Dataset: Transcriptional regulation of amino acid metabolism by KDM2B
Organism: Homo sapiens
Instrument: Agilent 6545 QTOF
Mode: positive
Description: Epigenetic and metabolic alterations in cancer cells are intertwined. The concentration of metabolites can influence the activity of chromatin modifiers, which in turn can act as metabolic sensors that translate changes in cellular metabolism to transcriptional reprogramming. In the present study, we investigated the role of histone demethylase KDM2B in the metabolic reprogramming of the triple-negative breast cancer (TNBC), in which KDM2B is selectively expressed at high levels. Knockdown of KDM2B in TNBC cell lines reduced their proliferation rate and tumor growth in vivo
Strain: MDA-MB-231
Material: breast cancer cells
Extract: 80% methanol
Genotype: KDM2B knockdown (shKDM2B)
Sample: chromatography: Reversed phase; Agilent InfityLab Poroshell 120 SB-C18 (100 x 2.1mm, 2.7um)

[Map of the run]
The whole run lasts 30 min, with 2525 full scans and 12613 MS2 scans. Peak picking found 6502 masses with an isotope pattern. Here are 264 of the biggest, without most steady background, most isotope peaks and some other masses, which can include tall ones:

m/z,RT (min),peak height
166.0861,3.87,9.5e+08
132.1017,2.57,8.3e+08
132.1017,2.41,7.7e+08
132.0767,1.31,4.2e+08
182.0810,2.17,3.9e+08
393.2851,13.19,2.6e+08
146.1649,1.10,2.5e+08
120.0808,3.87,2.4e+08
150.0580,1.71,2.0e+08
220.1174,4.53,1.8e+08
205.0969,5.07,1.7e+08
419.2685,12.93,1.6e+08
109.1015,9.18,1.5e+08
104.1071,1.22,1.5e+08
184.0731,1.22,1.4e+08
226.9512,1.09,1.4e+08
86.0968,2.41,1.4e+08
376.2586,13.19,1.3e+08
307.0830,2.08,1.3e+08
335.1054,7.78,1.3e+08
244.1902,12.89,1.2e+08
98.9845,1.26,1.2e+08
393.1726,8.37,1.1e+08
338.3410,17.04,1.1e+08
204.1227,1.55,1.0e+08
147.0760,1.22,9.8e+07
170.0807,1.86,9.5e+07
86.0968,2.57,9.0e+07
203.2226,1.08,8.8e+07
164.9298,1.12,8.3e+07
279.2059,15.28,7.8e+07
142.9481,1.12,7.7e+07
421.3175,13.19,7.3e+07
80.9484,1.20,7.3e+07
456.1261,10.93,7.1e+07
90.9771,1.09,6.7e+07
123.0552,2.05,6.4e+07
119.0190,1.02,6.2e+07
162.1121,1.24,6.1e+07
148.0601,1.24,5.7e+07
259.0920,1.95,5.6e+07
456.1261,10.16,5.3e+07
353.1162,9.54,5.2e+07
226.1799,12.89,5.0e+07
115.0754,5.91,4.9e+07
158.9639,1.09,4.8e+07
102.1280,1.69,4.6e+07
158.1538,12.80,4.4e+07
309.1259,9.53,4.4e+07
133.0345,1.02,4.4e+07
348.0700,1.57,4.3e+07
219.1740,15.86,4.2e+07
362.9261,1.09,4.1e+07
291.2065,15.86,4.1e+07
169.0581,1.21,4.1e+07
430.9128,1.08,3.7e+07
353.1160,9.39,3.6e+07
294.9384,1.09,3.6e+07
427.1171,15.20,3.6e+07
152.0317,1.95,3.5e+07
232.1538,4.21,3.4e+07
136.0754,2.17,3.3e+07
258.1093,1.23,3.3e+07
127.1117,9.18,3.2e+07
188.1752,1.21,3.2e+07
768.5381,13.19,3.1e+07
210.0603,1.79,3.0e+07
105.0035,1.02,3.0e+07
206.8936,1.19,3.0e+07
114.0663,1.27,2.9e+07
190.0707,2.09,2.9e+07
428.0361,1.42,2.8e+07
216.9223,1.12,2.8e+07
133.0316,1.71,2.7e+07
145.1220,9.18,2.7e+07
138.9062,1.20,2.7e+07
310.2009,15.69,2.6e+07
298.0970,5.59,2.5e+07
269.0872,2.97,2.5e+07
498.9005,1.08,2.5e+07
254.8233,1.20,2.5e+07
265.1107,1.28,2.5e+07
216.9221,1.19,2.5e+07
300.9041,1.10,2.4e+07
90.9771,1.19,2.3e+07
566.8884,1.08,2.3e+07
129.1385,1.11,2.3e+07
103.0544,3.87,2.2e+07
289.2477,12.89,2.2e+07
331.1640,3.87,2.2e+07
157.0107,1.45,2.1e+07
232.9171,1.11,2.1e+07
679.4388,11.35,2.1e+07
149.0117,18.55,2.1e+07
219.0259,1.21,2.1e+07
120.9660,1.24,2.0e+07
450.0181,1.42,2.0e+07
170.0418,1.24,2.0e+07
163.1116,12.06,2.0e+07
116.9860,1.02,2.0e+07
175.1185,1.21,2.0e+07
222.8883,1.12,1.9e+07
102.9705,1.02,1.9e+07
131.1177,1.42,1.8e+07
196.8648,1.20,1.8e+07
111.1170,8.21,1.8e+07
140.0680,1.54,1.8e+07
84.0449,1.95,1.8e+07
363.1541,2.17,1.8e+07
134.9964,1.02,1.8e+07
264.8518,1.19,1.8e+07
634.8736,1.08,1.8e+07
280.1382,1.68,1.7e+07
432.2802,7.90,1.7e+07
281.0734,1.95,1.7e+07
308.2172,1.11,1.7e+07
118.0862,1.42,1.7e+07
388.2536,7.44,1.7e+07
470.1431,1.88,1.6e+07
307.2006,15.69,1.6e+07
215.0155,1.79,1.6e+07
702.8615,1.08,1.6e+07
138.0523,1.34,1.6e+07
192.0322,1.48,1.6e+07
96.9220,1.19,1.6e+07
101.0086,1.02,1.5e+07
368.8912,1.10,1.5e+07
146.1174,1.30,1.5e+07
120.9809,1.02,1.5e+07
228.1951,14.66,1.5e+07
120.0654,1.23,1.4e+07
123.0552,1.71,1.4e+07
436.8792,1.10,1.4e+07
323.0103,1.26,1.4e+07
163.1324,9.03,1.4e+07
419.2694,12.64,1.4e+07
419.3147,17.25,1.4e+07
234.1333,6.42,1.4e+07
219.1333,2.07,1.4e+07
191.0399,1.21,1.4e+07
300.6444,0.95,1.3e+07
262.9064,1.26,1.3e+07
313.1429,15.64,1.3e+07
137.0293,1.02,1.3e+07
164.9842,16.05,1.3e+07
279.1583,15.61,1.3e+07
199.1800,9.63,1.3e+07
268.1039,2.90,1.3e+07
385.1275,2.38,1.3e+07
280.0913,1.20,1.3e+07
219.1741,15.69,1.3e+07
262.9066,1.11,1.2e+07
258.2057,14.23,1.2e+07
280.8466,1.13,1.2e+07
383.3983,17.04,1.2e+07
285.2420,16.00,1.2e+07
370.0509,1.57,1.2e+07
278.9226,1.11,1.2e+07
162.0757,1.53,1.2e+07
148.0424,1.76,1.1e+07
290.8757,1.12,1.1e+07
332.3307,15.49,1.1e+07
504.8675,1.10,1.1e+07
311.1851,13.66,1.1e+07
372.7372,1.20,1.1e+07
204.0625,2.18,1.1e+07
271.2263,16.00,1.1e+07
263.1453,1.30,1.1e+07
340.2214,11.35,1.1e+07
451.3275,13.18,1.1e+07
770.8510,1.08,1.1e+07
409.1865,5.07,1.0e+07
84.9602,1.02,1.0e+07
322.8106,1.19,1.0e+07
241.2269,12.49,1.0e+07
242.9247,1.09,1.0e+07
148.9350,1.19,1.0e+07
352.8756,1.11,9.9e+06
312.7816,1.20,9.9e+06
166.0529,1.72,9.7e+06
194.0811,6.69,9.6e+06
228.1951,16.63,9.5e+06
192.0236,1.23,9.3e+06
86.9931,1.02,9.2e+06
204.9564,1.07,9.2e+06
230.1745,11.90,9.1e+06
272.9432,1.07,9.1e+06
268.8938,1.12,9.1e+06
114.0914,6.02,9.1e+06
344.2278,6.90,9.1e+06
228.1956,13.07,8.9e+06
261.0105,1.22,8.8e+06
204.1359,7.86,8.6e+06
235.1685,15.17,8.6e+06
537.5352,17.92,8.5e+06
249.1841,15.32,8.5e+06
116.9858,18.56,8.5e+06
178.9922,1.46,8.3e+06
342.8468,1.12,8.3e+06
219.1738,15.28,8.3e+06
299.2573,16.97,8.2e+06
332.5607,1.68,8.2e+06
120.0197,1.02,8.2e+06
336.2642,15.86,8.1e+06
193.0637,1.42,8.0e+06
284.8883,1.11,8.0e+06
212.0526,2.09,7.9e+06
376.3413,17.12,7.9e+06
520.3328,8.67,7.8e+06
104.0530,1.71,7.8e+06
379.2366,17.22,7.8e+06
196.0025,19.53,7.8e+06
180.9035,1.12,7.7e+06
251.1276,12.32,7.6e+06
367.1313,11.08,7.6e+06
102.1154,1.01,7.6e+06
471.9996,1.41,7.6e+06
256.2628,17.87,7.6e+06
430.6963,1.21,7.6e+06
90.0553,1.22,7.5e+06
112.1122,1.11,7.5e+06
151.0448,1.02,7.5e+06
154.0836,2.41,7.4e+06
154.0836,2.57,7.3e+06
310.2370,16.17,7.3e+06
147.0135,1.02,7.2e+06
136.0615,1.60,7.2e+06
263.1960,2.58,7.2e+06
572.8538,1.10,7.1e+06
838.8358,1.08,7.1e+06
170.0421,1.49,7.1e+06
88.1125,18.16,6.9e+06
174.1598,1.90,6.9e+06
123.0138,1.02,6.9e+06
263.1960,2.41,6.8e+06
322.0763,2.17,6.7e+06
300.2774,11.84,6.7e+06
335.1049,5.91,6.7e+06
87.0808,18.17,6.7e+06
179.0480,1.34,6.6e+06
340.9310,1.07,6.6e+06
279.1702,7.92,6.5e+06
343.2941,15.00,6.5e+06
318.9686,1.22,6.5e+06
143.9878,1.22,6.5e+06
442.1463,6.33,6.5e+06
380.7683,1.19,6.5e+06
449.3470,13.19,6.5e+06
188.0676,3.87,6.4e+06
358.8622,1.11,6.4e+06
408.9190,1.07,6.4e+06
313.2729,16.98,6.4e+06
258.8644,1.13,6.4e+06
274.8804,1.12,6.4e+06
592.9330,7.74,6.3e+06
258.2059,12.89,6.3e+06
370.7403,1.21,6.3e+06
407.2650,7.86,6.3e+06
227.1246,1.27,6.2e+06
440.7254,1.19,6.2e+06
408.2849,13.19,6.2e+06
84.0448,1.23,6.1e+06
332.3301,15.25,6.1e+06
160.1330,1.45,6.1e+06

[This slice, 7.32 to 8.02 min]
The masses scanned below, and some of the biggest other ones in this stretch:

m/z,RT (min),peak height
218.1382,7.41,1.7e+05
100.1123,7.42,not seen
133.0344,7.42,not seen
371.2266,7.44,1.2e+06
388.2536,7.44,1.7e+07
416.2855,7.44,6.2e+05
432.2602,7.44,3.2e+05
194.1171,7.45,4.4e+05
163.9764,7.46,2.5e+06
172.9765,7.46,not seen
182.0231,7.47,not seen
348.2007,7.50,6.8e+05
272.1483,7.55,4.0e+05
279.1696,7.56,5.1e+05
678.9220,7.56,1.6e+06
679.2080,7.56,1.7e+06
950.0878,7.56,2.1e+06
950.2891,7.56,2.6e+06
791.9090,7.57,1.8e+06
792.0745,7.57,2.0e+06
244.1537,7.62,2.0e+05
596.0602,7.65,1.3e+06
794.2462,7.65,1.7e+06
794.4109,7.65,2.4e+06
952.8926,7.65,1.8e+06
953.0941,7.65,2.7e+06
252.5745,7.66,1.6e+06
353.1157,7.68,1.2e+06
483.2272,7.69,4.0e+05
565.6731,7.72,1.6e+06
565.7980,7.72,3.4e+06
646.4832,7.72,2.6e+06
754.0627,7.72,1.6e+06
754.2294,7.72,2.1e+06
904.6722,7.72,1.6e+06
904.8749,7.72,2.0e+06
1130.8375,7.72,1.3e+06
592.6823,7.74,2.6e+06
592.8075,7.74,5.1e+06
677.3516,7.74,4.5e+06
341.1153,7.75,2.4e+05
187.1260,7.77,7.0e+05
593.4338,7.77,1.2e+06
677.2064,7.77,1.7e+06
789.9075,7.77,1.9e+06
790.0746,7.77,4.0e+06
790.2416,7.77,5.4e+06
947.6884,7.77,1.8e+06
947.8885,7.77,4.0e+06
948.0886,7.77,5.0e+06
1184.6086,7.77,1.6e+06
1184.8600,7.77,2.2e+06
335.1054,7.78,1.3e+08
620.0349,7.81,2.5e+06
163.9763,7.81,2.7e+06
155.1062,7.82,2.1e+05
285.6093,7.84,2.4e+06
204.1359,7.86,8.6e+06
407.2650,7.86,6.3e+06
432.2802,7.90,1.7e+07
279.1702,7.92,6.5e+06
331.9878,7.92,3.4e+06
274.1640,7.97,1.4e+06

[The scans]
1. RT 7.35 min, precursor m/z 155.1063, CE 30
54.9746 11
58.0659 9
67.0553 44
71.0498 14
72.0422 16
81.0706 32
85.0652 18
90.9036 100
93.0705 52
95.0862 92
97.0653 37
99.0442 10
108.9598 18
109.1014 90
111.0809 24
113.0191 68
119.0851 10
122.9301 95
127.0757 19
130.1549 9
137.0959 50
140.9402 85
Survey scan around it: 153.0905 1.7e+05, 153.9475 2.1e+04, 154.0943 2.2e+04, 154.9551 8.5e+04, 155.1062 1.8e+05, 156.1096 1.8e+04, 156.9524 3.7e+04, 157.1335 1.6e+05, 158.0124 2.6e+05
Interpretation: Ion C9H15O2+, likely [M+H]+ of C9H14O2; structure open.

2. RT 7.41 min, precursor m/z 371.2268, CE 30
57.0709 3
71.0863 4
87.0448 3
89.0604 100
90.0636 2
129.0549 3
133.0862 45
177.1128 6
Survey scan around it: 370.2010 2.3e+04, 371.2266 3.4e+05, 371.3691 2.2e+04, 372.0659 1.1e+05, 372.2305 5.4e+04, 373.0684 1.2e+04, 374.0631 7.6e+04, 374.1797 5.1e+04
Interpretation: [M+H]+ of C16H34O9: Octaethylene glycol, OCCOCCOCCOCCOCCOCCOCCOCCO.
Structure candidates for C16H34O9 [M+H]+, most likely first: Octaethylene glycol, OCCOCCOCCOCCOCCOCCOCCOCCO: 0.91; not listed: 0.09

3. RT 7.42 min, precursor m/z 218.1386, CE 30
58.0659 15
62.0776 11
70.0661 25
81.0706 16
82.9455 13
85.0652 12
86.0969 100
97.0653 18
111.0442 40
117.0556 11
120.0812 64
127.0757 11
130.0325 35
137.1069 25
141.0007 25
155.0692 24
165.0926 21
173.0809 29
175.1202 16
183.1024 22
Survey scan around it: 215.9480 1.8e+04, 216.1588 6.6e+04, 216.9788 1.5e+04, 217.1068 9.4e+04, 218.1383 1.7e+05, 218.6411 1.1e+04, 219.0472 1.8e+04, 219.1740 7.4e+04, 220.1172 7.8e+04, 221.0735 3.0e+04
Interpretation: Best ion formula, uncertain: C10H20NO4+. The call may need more than this one scan.

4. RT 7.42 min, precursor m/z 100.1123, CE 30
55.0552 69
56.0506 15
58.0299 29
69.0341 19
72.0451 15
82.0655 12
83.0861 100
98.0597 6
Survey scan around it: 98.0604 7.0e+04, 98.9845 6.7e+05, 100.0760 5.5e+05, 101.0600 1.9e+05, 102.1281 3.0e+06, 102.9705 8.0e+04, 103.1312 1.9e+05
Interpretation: Neutral losses: NH3 to 83.0861, C2H7N to 55.0552. Low-mass fragments fit 83.0861 C6H11+.

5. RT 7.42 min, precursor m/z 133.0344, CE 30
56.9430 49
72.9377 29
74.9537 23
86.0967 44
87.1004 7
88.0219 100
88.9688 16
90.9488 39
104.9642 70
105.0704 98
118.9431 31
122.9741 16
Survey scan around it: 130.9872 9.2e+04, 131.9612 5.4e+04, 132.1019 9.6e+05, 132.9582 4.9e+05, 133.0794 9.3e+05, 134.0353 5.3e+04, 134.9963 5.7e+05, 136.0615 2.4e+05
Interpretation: No annotation.

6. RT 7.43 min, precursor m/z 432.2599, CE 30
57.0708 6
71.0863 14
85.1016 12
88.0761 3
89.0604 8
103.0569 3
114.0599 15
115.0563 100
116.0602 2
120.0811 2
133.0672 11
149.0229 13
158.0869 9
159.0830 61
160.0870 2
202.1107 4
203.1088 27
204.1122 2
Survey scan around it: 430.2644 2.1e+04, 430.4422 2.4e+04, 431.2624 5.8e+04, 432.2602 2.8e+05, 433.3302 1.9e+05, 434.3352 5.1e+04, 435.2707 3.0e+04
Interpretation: Low-mass fragments fit 89.0604 C4H9O2+, 85.1016 C6H13+, 71.0863 C5H11+.

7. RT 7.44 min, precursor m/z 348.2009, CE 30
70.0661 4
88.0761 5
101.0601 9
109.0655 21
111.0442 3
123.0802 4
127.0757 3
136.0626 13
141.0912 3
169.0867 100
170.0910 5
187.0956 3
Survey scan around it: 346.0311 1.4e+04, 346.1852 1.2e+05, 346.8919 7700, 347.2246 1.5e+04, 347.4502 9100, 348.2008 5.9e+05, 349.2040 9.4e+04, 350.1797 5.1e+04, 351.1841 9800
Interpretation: Ion C16H30NO7+, likely [M+NH4]+ of C16H26O7; structure open. This scan alone may not settle the call.

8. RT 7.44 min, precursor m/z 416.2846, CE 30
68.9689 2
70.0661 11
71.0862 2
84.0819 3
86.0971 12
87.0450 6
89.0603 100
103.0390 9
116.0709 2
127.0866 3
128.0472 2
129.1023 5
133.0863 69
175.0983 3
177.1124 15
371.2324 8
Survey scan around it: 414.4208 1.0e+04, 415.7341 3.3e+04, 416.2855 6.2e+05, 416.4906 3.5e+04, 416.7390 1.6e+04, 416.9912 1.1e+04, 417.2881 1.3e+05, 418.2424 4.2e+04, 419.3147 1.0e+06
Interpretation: Ion C18H42NO9+, likely [M+NH4]+ of C18H38O9; structure open.
Structure candidates for C18H38O9 [M+NH4]+, most likely first: 3,6,9,12,15,18,21,24-octaoxahexacosan-1-ol, CCOCCOCCOCCOCCOCCOCCOCCOCCO: 0.41; not listed: 0.59

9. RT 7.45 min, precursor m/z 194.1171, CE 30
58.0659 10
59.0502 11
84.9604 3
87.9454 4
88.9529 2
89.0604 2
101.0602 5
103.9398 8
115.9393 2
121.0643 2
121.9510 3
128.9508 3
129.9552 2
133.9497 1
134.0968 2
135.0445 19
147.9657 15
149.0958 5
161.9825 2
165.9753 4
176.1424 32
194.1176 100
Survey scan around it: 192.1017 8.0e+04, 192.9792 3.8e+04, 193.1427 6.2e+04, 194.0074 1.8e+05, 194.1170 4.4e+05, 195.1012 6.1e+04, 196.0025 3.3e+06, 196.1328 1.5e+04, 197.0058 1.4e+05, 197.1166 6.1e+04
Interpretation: Composition C11H16NO2+; not identified further. Another ion of the same compound would help confirm this.

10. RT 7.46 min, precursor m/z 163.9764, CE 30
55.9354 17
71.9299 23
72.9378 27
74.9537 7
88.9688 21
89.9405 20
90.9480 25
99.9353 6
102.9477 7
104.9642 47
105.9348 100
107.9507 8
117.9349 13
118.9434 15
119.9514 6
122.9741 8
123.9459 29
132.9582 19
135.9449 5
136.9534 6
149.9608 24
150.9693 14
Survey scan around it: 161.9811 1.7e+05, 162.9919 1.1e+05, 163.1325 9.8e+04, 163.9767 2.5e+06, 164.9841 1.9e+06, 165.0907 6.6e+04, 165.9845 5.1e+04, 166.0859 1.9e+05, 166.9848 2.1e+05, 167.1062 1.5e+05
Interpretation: Likely inorganic or metal-containing ion.

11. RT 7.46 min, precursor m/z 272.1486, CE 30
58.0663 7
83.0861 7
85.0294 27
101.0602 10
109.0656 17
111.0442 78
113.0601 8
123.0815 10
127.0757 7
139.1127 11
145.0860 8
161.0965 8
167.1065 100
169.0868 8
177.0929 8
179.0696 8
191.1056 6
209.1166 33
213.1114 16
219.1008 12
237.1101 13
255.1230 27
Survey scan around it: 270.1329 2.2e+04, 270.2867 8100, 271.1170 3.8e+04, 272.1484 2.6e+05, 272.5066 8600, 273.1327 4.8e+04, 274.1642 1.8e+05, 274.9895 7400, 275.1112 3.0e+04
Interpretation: Ion C13H22NO5+, likely [M+NH4]+ of C13H18O5; structure open.

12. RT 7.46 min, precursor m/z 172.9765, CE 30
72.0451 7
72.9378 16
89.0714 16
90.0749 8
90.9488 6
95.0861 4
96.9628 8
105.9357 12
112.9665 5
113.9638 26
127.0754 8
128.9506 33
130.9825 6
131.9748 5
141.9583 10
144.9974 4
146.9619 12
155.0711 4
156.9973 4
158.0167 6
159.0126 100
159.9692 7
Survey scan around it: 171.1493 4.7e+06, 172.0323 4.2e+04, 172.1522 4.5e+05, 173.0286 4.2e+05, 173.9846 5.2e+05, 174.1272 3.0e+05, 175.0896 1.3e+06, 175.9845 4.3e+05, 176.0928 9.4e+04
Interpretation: Likely inorganic or metal-containing ion.

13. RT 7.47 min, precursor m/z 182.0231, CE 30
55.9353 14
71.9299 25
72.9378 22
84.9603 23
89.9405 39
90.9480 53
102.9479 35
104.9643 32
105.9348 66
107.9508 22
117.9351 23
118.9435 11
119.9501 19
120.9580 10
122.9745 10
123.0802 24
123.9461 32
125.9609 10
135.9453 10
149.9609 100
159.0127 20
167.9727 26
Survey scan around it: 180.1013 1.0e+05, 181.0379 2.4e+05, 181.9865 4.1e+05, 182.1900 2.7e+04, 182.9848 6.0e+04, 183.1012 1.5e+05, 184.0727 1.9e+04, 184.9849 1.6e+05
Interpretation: Likely inorganic or metal-containing ion.

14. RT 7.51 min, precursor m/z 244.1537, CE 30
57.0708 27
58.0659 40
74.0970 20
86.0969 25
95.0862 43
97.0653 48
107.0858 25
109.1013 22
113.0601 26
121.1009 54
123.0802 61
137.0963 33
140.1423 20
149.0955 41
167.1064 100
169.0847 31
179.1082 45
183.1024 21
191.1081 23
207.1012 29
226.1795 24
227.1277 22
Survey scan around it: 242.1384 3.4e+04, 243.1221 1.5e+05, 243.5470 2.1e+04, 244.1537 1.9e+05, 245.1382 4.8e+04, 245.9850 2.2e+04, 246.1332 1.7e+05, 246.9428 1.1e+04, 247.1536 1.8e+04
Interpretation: Composition C12H22NO4+; not identified further.

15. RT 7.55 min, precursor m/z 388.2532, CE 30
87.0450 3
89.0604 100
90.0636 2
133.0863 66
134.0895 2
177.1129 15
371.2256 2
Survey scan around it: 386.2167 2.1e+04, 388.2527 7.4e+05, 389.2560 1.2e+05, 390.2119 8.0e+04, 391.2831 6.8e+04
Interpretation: Comes out with scan 2, and the two masses fit one molecule, C16H34O9, as [M+H]+ there and [M+NH4]+ here. [M+NH4]+ of C16H34O9: Octaethylene glycol, OCCOCCOCCOCCOCCOCCOCCOCCO.
Structure candidates for C16H34O9 [M+NH4]+, most likely first: Octaethylene glycol, OCCOCCOCCOCCOCCOCCOCCOCCO: 0.91; not listed: 0.09

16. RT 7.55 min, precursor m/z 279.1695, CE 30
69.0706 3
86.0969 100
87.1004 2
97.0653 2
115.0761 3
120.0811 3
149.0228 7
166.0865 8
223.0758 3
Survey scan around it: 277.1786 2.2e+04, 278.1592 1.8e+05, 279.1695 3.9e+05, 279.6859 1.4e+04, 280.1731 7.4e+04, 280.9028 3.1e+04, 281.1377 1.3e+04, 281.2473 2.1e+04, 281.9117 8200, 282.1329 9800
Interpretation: Ion C15H23N2O3+, likely [M+H]+ of C15H22N2O3; structure open. Likely class: Carboxylic acids and derivatives.
Structure candidates for C15H22N2O3 [M+H]+, most likely first: H-Ile-Phe, CCC(C)C(N)C(=O)NC(Cc1ccccc1)C(=O)O: 0.17; H-Leu-Phe-OH, CC(C)CC(N)C(=O)NC(Cc1ccccc1)C(=O)O: 0.06; not listed: 0.77

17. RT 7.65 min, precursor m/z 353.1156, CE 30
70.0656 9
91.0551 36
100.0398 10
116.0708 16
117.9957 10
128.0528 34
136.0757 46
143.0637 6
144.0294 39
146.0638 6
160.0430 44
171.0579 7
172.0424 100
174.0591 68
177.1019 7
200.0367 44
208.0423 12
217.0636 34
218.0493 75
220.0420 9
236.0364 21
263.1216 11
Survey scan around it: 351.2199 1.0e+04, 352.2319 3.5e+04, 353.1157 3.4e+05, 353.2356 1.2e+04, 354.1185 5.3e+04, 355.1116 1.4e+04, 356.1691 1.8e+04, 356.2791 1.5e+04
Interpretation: Ion C16H21N2O5S+, likely [M+H]+ of C16H20N2O5S; structure open.
Structure candidates for C16H20N2O5S [M+H]+, most likely first: Benzylpenicilloic acid, CC1(C)SC(C(NC(=O)Cc2ccccc2)C(=O)O)NC1C(=O)O: 0.43; CC1(C)C(C(=O)O)N2C(=O)C(NC(=O)Cc3ccccc3)C2[SH]1O: 0.10; CC(C)(S)C(NC=C(NC(=O)Cc1ccccc1)C(=O)O)C(=O)O: 0.03; not listed: 0.44

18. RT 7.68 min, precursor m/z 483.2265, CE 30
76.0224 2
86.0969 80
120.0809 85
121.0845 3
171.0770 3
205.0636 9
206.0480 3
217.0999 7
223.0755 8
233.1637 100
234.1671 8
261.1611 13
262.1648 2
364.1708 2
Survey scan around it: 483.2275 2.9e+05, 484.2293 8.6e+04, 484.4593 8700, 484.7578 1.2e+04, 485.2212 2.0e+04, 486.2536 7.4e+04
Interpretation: Composition C22H35N4O6S+; not identified further.

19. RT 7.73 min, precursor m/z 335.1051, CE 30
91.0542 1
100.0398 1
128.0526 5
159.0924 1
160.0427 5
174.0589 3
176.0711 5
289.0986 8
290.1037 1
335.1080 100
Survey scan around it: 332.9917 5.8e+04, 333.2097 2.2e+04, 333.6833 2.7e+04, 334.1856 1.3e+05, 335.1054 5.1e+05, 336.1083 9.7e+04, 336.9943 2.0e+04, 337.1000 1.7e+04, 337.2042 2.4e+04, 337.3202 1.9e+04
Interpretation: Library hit: Penicillin G; C16H18N2O4S; [M+H]+; CC1(C)SC2C(NC(=O)Cc3ccccc3)C(=O)N2C1C(=O)O.

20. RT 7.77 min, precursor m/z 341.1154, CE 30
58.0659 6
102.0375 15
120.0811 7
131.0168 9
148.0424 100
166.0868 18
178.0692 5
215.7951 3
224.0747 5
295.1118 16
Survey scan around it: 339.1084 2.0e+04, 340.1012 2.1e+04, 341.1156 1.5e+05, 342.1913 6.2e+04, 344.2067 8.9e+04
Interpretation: Ion C15H21N2O5S+, likely [M+H]+ of C15H20N2O5S; structure open.
Structure candidates for C15H20N2O5S [M+H]+, most likely first: CC(NC(CS)C(=O)O)C(=O)NC(Cc1ccccc1)C(=O)O (in silico): 0.07; CC(NC(CS)C(=O)NC(Cc1ccccc1)C(=O)O)C(=O)O (in silico): 0.06; not listed: 0.87

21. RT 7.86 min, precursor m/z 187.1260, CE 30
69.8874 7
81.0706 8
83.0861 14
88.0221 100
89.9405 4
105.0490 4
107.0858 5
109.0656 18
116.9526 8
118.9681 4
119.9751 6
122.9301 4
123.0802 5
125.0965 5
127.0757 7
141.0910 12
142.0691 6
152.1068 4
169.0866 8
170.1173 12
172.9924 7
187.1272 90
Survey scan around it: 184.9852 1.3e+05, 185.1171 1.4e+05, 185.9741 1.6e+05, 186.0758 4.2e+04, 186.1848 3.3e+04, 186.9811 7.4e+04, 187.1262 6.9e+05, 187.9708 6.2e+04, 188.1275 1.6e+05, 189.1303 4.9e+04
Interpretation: Ion C9H19N2S+, likely [M+H]+ of C9H18N2S; structure open.
Structure candidates for C9H18N2S [M+H]+, most likely first: 3-cyclohexyl-1,1-dimethylthiourea, CN(C)C(=S)NC1CCCCC1: 0.45; not listed: 0.55

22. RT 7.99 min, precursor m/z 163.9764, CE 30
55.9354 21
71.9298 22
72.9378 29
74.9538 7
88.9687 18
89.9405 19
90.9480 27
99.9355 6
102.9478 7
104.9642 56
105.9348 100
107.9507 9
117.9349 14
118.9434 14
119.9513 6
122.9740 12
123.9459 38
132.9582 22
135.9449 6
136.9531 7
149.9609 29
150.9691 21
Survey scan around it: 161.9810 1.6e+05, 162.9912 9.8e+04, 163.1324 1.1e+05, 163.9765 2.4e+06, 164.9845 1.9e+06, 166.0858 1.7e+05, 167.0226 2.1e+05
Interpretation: Likely inorganic or metal-containing ion.

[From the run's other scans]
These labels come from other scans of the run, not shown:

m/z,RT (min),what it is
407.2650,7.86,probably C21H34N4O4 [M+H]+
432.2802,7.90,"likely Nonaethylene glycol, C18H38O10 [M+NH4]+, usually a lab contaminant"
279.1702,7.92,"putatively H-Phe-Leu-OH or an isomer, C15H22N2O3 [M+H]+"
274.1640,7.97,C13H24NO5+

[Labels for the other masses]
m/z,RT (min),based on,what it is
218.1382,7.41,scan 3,tentatively C10H20NO4+
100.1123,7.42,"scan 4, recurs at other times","unknown (perhaps background, or a peak's tail)"
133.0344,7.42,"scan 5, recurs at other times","unknown (perhaps background, or a peak's tail)"
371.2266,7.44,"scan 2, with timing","probably [M+H]+ of the molecule that gives 388.2536 (Octaethylene glycol), usually a lab contaminant"
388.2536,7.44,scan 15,"Octaethylene glycol, C16H34O9 [M+NH4]+, usually a lab contaminant"
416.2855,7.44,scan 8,probably C18H38O9 [M+NH4]+
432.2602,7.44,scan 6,unknown
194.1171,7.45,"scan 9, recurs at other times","probably C11H16NO2+ (perhaps background, or a peak's tail)"
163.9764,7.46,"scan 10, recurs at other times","probably an inorganic or metal-containing ion (perhaps background, or a peak's tail)"
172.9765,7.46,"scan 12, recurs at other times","probably an inorganic or metal-containing ion (not in the survey scan, so doubtful) (perhaps background, or a peak's tail)"
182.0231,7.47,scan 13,"probably an inorganic or metal-containing ion (not in the survey scan, so doubtful)"
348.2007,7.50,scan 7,probably C16H26O7 [M+NH4]+
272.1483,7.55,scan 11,probably C13H18O5 [M+NH4]+
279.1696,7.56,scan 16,probably C15H22N2O3 [M+H]+
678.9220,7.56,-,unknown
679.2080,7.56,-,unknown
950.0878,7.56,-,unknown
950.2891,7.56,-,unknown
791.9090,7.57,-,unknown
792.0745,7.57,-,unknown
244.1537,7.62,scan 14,C12H22NO4+
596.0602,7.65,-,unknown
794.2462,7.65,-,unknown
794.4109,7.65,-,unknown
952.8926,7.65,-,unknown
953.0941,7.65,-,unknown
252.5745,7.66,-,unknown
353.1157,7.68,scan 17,probably C16H20N2O5S [M+H]+
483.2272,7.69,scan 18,C22H35N4O6S+
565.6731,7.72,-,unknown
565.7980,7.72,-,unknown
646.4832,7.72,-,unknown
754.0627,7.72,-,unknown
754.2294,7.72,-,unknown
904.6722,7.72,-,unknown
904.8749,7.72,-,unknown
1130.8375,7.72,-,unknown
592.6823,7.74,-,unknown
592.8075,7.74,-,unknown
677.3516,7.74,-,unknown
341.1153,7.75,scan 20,probably C15H20N2O5S [M+H]+
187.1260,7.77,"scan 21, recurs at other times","probably C9H18N2S [M+H]+ (perhaps background, or a peak's tail)"
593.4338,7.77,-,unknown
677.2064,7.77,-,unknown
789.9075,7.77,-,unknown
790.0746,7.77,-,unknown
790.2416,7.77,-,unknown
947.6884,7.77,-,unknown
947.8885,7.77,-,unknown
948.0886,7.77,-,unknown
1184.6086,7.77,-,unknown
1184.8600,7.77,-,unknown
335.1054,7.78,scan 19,"putatively Penicillin G, C16H18N2O4S [M+H]+"
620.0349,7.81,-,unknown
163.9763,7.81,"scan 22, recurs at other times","probably an inorganic or metal-containing ion (perhaps background, or a peak's tail)"
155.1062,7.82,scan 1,probably C9H14O2 [M+H]+
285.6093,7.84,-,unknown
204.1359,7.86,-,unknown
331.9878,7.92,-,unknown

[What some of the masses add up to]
- At 7.44 min, 2 masses probably come from one molecule, Octaethylene glycol (C16H34O9), usually a lab contaminant: 388.2536 [M+NH4]+ and 371.2266 [M+H]+.